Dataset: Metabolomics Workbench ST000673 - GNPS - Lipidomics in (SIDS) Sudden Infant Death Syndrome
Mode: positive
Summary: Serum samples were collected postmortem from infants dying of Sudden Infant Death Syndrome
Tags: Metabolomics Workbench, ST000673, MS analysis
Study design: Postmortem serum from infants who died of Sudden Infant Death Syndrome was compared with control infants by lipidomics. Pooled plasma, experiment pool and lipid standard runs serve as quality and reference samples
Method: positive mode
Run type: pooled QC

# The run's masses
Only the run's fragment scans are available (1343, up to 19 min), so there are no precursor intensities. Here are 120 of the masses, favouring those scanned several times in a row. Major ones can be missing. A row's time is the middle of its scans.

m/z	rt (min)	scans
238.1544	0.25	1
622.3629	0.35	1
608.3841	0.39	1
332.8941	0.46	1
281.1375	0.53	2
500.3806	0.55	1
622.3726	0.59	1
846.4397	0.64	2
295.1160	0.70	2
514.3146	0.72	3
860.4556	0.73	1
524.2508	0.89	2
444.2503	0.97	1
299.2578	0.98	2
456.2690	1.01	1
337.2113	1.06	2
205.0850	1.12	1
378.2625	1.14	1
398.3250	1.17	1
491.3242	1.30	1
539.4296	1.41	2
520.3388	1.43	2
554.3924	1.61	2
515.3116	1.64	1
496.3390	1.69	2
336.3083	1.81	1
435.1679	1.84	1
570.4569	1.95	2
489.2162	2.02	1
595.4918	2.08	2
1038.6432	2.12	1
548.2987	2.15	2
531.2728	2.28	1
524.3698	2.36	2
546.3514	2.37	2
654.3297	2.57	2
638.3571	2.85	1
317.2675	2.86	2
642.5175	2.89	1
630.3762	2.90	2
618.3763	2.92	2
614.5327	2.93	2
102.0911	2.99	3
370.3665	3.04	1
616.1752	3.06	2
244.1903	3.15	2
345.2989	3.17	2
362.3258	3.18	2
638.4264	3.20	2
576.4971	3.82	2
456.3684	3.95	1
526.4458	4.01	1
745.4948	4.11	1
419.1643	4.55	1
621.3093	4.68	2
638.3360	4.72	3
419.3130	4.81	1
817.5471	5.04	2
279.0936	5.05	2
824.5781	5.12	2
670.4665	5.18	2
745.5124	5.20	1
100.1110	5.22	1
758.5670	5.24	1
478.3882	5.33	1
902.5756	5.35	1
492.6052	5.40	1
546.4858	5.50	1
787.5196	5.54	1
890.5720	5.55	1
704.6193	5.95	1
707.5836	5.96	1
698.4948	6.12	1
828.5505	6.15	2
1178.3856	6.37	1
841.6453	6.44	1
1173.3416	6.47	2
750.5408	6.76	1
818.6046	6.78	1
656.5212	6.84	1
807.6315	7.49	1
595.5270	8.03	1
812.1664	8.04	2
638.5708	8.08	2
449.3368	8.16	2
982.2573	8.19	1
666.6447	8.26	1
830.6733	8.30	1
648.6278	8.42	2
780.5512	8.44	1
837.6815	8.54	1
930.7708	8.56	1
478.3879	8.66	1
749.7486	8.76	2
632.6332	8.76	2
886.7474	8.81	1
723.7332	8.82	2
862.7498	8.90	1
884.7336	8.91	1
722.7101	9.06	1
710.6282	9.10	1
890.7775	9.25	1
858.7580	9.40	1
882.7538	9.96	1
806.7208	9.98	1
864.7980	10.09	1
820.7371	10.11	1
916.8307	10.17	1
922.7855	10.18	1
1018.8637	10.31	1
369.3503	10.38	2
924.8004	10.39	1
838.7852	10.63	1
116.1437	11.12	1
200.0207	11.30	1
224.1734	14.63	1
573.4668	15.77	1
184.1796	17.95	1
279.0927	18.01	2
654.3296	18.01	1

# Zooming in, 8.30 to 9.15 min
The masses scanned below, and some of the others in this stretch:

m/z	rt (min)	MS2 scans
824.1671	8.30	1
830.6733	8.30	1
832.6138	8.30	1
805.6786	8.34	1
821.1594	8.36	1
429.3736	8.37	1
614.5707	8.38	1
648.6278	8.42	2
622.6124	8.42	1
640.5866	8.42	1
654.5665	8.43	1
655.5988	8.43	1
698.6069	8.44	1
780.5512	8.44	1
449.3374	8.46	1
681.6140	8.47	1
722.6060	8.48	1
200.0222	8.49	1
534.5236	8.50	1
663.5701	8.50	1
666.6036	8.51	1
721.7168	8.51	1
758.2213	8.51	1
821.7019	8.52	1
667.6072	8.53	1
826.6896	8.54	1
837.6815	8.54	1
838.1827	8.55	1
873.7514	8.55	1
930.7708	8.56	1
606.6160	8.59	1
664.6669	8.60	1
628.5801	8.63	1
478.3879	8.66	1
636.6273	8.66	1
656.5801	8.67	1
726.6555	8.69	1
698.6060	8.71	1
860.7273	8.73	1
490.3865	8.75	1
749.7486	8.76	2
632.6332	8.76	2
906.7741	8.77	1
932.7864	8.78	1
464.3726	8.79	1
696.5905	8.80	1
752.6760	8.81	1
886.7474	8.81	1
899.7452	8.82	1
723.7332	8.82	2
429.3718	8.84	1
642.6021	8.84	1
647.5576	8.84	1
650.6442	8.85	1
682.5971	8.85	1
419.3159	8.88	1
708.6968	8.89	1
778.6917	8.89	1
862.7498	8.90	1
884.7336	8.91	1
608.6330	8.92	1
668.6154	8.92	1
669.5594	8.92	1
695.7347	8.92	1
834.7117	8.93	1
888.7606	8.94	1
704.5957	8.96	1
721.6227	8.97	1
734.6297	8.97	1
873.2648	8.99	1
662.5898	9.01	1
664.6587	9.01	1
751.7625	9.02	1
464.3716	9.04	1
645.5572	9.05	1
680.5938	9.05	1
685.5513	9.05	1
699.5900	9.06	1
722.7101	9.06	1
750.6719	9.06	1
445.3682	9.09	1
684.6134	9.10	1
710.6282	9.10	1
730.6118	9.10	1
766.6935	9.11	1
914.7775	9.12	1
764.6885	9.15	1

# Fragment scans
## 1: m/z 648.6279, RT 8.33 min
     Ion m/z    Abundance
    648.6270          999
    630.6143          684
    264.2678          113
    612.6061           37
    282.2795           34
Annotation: Best ion formula, uncertain: C42H82NO3+. This scan alone may not settle the call.

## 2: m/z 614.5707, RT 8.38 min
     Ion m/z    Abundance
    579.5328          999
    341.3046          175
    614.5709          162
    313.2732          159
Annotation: Best ion formula, uncertain: C37H76NO5+.
Peaks:
m/z 313.2732 C19H37O3+
m/z 341.3046 C21H41O3+
m/z 579.5328 C37H71O4+ (H2O + NH3 lost)
m/z 614.5709 C37H76NO5+ (precursor)

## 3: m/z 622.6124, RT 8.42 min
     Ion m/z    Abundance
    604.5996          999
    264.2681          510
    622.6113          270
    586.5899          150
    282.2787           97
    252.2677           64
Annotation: Fragments are those of a ceramide. Mass fits Cer 18:1;O2/22:0, C40H79NO3, as [M+H]+.
Peaks:
m/z 252.2677 C17H34N+
m/z 264.2681 C18H34N+
m/z 282.2787 C18H36NO+
m/z 586.5899 C40H76NO+ (2 H2O lost)
m/z 604.5996 C40H78NO2+ (H2O lost)
m/z 622.6113 C40H80NO3+ (precursor)

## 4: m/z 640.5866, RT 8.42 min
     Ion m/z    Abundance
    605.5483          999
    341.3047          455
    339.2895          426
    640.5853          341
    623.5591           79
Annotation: Fragments are those of a diacylglycerol. Mass fits DG 18:0_18:1, C39H74O5, as [M+NH4]+.
Peaks:
m/z 339.2895 C21H39O3+
m/z 341.3047 C21H41O3+
m/z 605.5483 C39H73O4+ (H2O + NH3 lost)
m/z 623.5591 C39H75O5+ (NH3 lost)
m/z 640.5853 C39H78NO5+ (precursor)

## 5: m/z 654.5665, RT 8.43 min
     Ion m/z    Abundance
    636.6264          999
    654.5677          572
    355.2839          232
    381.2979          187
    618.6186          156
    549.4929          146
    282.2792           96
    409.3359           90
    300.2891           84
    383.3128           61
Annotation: Level 3: TG 36:1 | C39H72O6 | [M+NH4]+.
Peaks:
m/z 282.2792 C18H36NO+
m/z 300.2891 C18H38NO2+
m/z 355.2839 C21H39O4+
m/z 381.2979 C23H41O4+
m/z 549.4929 C38H63NO+•
m/z 654.5677 C39H76NO6+ (precursor)

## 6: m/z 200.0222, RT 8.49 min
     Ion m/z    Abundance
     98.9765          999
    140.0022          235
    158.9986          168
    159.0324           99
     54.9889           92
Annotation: Likely calcium adduct ion: CaC6H10NO4+.

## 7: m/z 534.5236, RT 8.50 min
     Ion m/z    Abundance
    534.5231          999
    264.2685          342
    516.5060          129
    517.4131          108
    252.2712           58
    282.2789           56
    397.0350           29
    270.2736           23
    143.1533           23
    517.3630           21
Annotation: Cer 18:1;O2/17:0, C35H69NO3, [M+H-H2O]+; ceramide by its class-specific fragments.
Peaks:
m/z 264.2685 C18H34N+
m/z 282.2789 C18H36NO+
m/z 534.5231 C35H68NO2+ (precursor)

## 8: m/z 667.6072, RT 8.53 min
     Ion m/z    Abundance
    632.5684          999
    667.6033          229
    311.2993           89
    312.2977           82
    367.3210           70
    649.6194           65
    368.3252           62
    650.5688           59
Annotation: Likely inorganic or metal-containing ion.

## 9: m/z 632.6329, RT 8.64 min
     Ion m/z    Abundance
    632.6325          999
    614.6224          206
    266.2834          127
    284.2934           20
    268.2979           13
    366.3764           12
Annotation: Composition C42H82NO2+; not identified further.
Peaks:
m/z 266.2834 C18H36N+
m/z 284.2934 C18H38NO+
m/z 614.6224 C42H80NO+ (H2O lost)
m/z 632.6325 C42H82NO2+ (precursor)

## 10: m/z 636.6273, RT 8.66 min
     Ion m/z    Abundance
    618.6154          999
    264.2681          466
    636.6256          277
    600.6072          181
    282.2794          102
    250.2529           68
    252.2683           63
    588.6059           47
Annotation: Lipid: Cer 18:1;O2/23:0 (C41H81NO3, [M+H]+). Double-bond positions are not determined.
Peaks:
m/z 250.2529 C17H32N+
m/z 252.2683 C17H34N+
m/z 264.2681 C18H34N+
m/z 282.2794 C18H36NO+
m/z 588.6059 C40H78NO+ (CH4O2 lost)
m/z 600.6072 C41H78NO+ (2 H2O lost)
m/z 618.6154 C41H80NO2+ (H2O lost)
m/z 636.6256 C41H82NO3+ (precursor)

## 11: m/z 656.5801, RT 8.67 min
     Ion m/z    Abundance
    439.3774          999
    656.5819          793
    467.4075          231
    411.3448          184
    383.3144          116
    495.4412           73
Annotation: Level 3: TG 36:0 | C39H74O6 | [M+NH4]+.
Peaks:
m/z 383.3144 C23H43O4+
m/z 411.3448 C25H47O4+
m/z 439.3774 C27H51O4+
m/z 467.4075 C29H55O4+ (C10H23NO2 lost)
m/z 495.4412 C31H59O4+ (C8H19NO2 lost)
m/z 656.5819 C39H78NO6+ (precursor)

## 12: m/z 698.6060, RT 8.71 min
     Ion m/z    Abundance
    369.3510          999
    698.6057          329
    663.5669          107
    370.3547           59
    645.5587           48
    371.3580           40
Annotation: Likely formula C45H76O4 ([M+NH4]+, ion C45H80NO4+).
Peaks:
m/z 369.3510 C27H45+
m/z 645.5587 C45H73O2+ (2 H2O + NH3 lost)
m/z 663.5669 C45H75O3+ (H2O + NH3 lost)
m/z 698.6057 C45H80NO4+ (precursor)

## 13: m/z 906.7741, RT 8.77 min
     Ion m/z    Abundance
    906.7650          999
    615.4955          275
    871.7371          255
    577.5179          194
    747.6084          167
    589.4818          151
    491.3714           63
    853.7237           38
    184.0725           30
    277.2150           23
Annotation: C55H100O8, [M+NH4]+: TG 52:3;O2 or an isomer (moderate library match). Sum composition; the individual chains are not resolved.
Peaks:
m/z 277.2150 C18H29O2+
m/z 491.3714 C30H51O5+
m/z 577.5179 C37H69O4+
m/z 589.4818 C37H65O5+
m/z 906.7650 C55H104NO8+ (precursor)

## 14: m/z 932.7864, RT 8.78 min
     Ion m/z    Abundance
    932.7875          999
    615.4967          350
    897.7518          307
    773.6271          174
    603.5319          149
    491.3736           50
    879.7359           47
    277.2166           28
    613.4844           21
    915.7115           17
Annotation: Best ion formula, uncertain: C57H106NO8+.
Peaks:
m/z 277.2166 C18H29O2+
m/z 491.3736 C30H51O5+
m/z 603.5319 C39H71O4+
m/z 615.4967 C39H67O5+
m/z 773.6271 C48H85O7+ (C9H21NO lost)
m/z 897.7518 C57H101O7+ (H2O + NH3 lost)
m/z 932.7875 C57H106NO8+ (precursor)

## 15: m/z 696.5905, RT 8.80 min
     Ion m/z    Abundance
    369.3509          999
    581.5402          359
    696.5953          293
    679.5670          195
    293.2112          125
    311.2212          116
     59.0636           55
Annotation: Composition C45H78NO4+; not identified further. Class: Steroids and steroid derivatives.
Peaks:
m/z 293.2112 C18H29O3+
m/z 311.2212 C18H31O4+
m/z 369.3509 C27H45+
m/z 679.5670 C45H75O4+ (NH3 lost)
m/z 696.5953 C45H78NO4+ (precursor)

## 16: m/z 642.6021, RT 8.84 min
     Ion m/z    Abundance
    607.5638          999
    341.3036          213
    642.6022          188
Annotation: Level 3: DG 18:0_18:0 | C39H76O5 | [M+NH4]+.
Peaks:
m/z 341.3036 C21H41O3+
m/z 607.5638 C39H75O4+ (H2O + NH3 lost)
m/z 642.6022 C39H80NO5+ (precursor)

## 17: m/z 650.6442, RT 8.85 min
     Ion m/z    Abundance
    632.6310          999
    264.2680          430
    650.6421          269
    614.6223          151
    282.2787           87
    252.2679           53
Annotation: ceramide; Cer 18:1;O2/24:0; C42H83NO3; [M+H]+.
Peaks:
m/z 252.2679 C17H34N+
m/z 264.2680 C18H34N+
m/z 282.2787 C18H36NO+
m/z 614.6223 C42H80NO+ (2 H2O lost)
m/z 632.6310 C42H82NO2+ (H2O lost)
m/z 650.6421 C42H84NO3+ (precursor)

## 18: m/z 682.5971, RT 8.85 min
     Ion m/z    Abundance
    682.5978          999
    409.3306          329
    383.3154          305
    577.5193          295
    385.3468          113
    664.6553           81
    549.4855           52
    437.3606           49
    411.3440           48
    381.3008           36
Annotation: Level 3: TG 38:1 | C41H76O6 | [M+NH4]+. Only the total of carbons and double bonds is known.
Peaks:
m/z 381.3008 C23H41O4+
m/z 383.3154 C23H43O4+
m/z 409.3306 C25H45O4+
m/z 437.3606 C27H49O4+
m/z 549.4855 C35H65O4+ (C6H15NO2 lost)
m/z 577.5193 C37H69O4+ (C4H11NO2 lost)
m/z 682.5978 C41H80NO6+ (precursor)

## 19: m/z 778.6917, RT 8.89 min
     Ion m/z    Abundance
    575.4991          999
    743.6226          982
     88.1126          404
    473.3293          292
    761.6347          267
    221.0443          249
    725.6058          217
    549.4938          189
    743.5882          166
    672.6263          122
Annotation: Best ion formula, uncertain: C48H92NO6+. This scan alone may not settle the call.

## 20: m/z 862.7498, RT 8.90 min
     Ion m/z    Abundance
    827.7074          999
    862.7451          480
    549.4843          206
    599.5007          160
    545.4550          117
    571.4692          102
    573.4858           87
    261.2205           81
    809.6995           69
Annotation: Likely formula C53H96O7 ([M+NH4]+, ion C53H100NO7+).
Peaks:
m/z 261.2205 C18H29O+
m/z 545.4550 C35H61O4+
m/z 549.4843 C35H65O4+
m/z 573.4858 C37H65O4+
m/z 809.6995 C53H93O5+ (2 H2O + NH3 lost)
m/z 827.7074 C53H95O6+ (H2O + NH3 lost)
m/z 862.7451 C53H100NO7+ (precursor)

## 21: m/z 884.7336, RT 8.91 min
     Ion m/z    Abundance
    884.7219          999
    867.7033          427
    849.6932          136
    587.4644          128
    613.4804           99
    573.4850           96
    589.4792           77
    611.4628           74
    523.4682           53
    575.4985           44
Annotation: Likely formula C55H94O7 ([M+NH4]+, ion C55H98NO7+). Class: Glycerolipids.
Peaks:
m/z 573.4850 C37H65O4+
m/z 587.4644 C37H63O5+
m/z 589.4792 C37H65O5+
m/z 613.4804 C39H65O5+
m/z 849.6932 C55H93O6+ (H2O + NH3 lost)
m/z 867.7033 C55H95O7+ (NH3 lost)

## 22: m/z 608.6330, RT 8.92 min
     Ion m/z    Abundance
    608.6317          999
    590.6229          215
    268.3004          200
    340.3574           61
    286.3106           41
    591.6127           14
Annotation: Likely formula C40H81NO2 ([M+H]+, ion C40H82NO2+). Class: Fatty Acyls.
Peaks:
m/z 268.3004 C18H38N+
m/z 286.3106 C18H40NO+
m/z 340.3574 C22H46NO+
m/z 590.6229 C40H80NO+ (H2O lost)
m/z 608.6317 C40H82NO2+ (precursor)

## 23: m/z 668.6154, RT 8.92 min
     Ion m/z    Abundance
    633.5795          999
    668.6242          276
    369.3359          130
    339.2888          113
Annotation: Likely formula C41H78O5 ([M+NH4]+, ion C41H82NO5+). Class: Glycerolipids.
Peaks:
m/z 339.2888 C21H39O3+
m/z 369.3359 C23H45O3+
m/z 633.5795 C41H77O4+ (H2O + NH3 lost)
m/z 668.6242 C41H82NO5+ (precursor)

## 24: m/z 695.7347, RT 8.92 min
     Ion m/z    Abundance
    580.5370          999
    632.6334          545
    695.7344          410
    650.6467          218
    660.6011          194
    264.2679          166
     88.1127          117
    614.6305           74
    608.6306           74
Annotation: Likely inorganic or metal-containing ion.

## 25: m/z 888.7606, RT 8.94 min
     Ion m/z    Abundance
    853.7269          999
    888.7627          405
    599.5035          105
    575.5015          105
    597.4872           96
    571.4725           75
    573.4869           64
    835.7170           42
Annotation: Likely formula C55H98O7 ([M+NH4]+, ion C55H102NO7+). Class: Glycerolipids.
Peaks:
m/z 571.4725 C37H63O4+
m/z 573.4869 C37H65O4+
m/z 575.5015 C37H67O4+
m/z 599.5035 C39H67O4+
m/z 835.7170 C55H95O5+ (2 H2O + NH3 lost)
m/z 853.7269 C55H97O6+ (H2O + NH3 lost)
m/z 888.7627 C55H102NO7+ (precursor)

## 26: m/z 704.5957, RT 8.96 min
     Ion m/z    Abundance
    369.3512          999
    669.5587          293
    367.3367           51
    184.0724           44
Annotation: [M+NH4]+ of CE 20:5;O, C47H74O3.
Peaks:
m/z 367.3367 C27H43+
m/z 369.3512 C27H45+
m/z 669.5587 C47H73O2+ (H2O + NH3 lost)

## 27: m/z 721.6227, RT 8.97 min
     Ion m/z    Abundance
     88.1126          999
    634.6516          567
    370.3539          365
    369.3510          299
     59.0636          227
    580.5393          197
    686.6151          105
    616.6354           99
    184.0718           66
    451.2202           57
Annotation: Composition C47H81N2O3+; not identified further. Another ion of the same compound would help confirm this.
Peaks:
m/z 88.1126 C5H14N+
m/z 369.3510 C27H45+

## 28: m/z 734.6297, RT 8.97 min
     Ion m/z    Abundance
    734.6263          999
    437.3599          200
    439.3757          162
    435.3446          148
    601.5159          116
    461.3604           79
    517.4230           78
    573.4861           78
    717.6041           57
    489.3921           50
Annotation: triacylglycerol; TG 42:3; C45H80O6; [M+NH4]+.
Peaks:
m/z 435.3446 C27H47O4+
m/z 437.3599 C27H49O4+
m/z 439.3757 C27H51O4+
m/z 461.3604 C29H49O4+
m/z 489.3921 C31H53O4+
m/z 517.4230 C33H57O4+
m/z 573.4861 C37H65O4+ (C8H19NO2 lost)
m/z 601.5159 C39H69O4+ (C6H15NO2 lost)
m/z 717.6041 C45H81O6+ (NH3 lost)
m/z 734.6263 C45H84NO6+ (precursor)

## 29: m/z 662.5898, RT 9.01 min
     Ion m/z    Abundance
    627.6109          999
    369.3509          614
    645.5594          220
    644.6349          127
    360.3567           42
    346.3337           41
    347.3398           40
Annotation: Composition C45H76NO2+; not identified further.

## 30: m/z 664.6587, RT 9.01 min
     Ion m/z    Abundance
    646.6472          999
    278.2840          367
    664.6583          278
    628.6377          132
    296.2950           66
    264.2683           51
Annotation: Composition C43H86NO3+; not identified further. Class: Sphingolipids.
Peaks:
m/z 264.2683 C18H34N+
m/z 278.2840 C19H36N+
m/z 296.2950 C19H38NO+
m/z 628.6377 C43H82NO+ (2 H2O lost)
m/z 646.6472 C43H84NO2+ (H2O lost)
m/z 664.6583 C43H86NO3+ (precursor)

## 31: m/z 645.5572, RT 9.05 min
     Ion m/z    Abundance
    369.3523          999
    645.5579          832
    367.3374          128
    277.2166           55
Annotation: Tentatively the lipid CE 18:4 (C45H72O2, [M+H]+).
Peaks:
m/z 277.2166 C18H29O2+
m/z 367.3374 C27H43+
m/z 369.3523 C27H45+
m/z 645.5579 C45H73O2+ (precursor)

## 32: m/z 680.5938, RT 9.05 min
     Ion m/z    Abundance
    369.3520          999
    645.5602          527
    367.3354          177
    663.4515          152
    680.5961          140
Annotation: Likely formula C45H74O3 ([M+NH4]+, ion C45H78NO3+).
Peaks:
m/z 367.3354 C27H43+
m/z 369.3520 C27H45+
m/z 645.5602 C45H73O2+ (H2O + NH3 lost)
m/z 680.5961 C45H78NO3+ (precursor)

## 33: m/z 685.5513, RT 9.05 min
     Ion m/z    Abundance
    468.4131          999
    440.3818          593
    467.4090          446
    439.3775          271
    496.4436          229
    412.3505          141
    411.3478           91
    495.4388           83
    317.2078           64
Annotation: Appears at about the same time as scan 32, and together they fit one molecule, C45H74O3, as [M+NH4]+ there and [M+Na]+ here. The ion is then C45H74NaO3+.

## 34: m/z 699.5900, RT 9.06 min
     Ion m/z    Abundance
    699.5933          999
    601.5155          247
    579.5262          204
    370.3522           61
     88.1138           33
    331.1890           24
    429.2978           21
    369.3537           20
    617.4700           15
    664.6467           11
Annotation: Likely inorganic or metal-containing ion.

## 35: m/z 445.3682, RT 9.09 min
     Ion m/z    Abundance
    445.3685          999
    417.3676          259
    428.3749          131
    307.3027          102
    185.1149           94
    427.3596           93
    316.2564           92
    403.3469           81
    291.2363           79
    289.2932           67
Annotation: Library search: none. No formula scored well. Precursor loses H2O to 427.3596.

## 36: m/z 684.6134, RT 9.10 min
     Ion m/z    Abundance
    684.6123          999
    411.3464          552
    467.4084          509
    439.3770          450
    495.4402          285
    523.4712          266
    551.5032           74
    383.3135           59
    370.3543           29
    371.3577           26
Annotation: triacylglycerol; TG 38:0; C41H78O6; [M+NH4]+. Sum composition; the individual chains are not resolved.
Peaks:
m/z 383.3135 C23H43O4+
m/z 411.3464 C25H47O4+
m/z 439.3770 C27H51O4+
m/z 467.4084 C29H55O4+
m/z 495.4402 C31H59O4+ (C10H23NO2 lost)
m/z 523.4712 C33H63O4+ (C8H19NO2 lost)
m/z 551.5032 C35H67O4+ (C6H15NO2 lost)
m/z 684.6123 C41H82NO6+ (precursor)

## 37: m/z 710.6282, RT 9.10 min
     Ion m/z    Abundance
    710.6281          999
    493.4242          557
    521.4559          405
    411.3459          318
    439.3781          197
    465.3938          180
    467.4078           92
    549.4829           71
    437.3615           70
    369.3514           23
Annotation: Level 3: TG 40:1 | C43H80O6 | [M+NH4]+.
Peaks:
m/z 369.3514 C27H45+
m/z 411.3459 C25H47O4+
m/z 437.3615 C27H49O4+
m/z 439.3781 C27H51O4+
m/z 465.3938 C29H53O4+
m/z 467.4078 C29H55O4+
m/z 493.4242 C31H57O4+
m/z 521.4559 C33H61O4+ (C10H23NO2 lost)
m/z 710.6281 C43H84NO6+ (precursor)

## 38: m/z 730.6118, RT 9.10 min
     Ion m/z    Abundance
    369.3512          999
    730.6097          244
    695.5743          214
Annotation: Probably CE 22:6;O, C49H76O3, as [M+NH4]+.
Peaks:
m/z 369.3512 C27H45+
m/z 695.5743 C49H75O2+ (H2O + NH3 lost)
m/z 730.6097 C49H80NO3+ (precursor)

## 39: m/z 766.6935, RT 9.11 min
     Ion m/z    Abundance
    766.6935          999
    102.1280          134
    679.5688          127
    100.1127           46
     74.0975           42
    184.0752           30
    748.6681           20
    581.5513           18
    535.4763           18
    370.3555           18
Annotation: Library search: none. No formula scored well. Low-mass fragments fit 102.1280 C6H16N+, 100.1127 C6H14N+.

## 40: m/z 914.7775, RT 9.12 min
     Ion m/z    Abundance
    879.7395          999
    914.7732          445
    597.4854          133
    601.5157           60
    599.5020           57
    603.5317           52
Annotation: Likely formula C57H100O7 ([M+NH4]+, ion C57H104NO7+). Class: Glycerolipids.
Peaks:
m/z 597.4854 C39H65O4+
m/z 599.5020 C39H67O4+
m/z 601.5157 C39H69O4+
m/z 603.5317 C39H71O4+
m/z 879.7395 C57H99O6+ (H2O + NH3 lost)
m/z 914.7732 C57H104NO7+ (precursor)

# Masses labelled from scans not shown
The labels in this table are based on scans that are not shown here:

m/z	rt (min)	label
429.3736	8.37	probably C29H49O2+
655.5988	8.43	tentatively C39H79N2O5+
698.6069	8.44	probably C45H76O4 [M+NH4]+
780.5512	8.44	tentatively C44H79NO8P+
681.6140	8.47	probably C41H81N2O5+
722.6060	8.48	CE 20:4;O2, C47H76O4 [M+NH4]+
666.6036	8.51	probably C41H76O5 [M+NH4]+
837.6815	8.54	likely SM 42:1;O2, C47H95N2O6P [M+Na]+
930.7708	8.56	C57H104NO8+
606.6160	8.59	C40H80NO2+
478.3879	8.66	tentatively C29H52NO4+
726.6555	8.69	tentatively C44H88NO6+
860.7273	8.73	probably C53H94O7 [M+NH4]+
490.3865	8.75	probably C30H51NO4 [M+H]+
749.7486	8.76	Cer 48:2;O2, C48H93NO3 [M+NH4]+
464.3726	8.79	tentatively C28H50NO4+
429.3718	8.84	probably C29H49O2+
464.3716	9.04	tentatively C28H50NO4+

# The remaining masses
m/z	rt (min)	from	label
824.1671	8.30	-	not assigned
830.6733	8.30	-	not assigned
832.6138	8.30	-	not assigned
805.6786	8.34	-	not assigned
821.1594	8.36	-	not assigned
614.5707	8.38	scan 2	tentatively C37H76NO5+
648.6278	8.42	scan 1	tentatively C42H82NO3+
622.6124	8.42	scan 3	Cer 18:1;O2/22:0, C40H79NO3 [M+H]+
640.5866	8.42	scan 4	DG 18:0_18:1, C39H74O5 [M+NH4]+
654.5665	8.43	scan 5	TG 36:1, C39H72O6 [M+NH4]+
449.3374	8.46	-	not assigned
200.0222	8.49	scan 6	probably a calcium adduct ion
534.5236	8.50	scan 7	Cer 18:1;O2/17:0, C35H69NO3 [M+H-H2O]+
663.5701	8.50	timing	probably [M+H-H2O]+ of the molecule that gives 698.6069 (C45H76O4)
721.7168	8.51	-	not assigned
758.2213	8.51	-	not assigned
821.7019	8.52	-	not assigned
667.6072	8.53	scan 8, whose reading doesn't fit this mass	not assigned
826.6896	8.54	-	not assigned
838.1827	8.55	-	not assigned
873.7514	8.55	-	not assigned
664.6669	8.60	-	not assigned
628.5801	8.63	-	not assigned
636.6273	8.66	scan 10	Cer 18:1;O2/23:0, C41H81NO3 [M+H]+
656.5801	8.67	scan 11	TG 36:0, C39H74O6 [M+NH4]+
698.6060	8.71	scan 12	probably C45H76O4 [M+NH4]+
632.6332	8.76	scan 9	C42H82NO2+
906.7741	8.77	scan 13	tentatively TG 52:3;O2 or an isomer, C55H100O8 [M+NH4]+
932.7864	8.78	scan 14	tentatively C57H106NO8+
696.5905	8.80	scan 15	C45H78NO4+
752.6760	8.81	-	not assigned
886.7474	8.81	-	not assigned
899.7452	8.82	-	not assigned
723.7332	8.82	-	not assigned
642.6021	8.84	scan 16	DG 18:0_18:0, C39H76O5 [M+NH4]+
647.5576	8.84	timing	probably [M+Na]+ of the molecule that gives 642.6021 (DG 18:0_18:0)
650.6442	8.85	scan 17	Cer 18:1;O2/24:0, C42H83NO3 [M+H]+
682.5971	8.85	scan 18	TG 38:1, C41H76O6 [M+NH4]+
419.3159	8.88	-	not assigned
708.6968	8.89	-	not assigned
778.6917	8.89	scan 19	tentatively C48H92NO6+
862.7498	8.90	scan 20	probably C53H96O7 [M+NH4]+
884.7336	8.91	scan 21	probably C55H94O7 [M+NH4]+
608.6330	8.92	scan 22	probably C40H81NO2 [M+H]+
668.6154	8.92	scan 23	probably C41H78O5 [M+NH4]+
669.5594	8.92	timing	probably [M+H-H2O]+ of the molecule that gives 704.5957 (CE 20:5;O)
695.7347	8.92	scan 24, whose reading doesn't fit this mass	not assigned
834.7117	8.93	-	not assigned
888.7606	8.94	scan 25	probably C55H98O7 [M+NH4]+
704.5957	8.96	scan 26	CE 20:5;O, C47H74O3 [M+NH4]+
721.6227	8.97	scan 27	probably C47H81N2O3+
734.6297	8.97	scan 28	TG 42:3, C45H80O6 [M+NH4]+
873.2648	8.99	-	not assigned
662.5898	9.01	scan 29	probably C45H76NO2+
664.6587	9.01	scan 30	C43H86NO3+
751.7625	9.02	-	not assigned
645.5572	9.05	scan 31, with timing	tentatively CE 18:4, C45H72O2 [M+H]+, though it may just be [M+H-H2O]+ of the molecule that gives 680.5938 (C45H74O3)
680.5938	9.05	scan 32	probably C45H74O3 [M+NH4]+
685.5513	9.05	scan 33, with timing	probably [M+Na]+ of the molecule that gives 680.5938 (C45H74O3)
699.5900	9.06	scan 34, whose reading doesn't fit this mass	not assigned
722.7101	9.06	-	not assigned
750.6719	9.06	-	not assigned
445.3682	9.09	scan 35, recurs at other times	not assigned (perhaps background, or a peak's tail)
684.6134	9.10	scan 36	TG 38:0, C41H78O6 [M+NH4]+
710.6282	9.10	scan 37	TG 40:1, C43H80O6 [M+NH4]+
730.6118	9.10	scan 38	likely CE 22:6;O, C49H76O3 [M+NH4]+
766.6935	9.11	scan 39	not assigned
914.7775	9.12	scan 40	probably C57H100O7 [M+NH4]+
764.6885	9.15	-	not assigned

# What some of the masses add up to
- At 8.44 min, 2 masses probably come from one molecule, C45H76O4: 698.6069 [M+NH4]+ and 663.5701 [M+H-H2O]+.
- At 8.84 min, 2 masses probably come from one molecule, DG 18:0_18:0 (C39H76O5): 642.6021 [M+NH4]+ and 647.5576 [M+Na]+.
- At 8.96 min, 2 masses probably come from one molecule, CE 20:5;O (C47H74O3): 704.5957 [M+NH4]+ and 669.5594 [M+H-H2O]+.
- At 9.05 min, 2 masses probably come from one molecule, C45H74O3: 680.5938 [M+NH4]+ and 685.5513 [M+Na]+.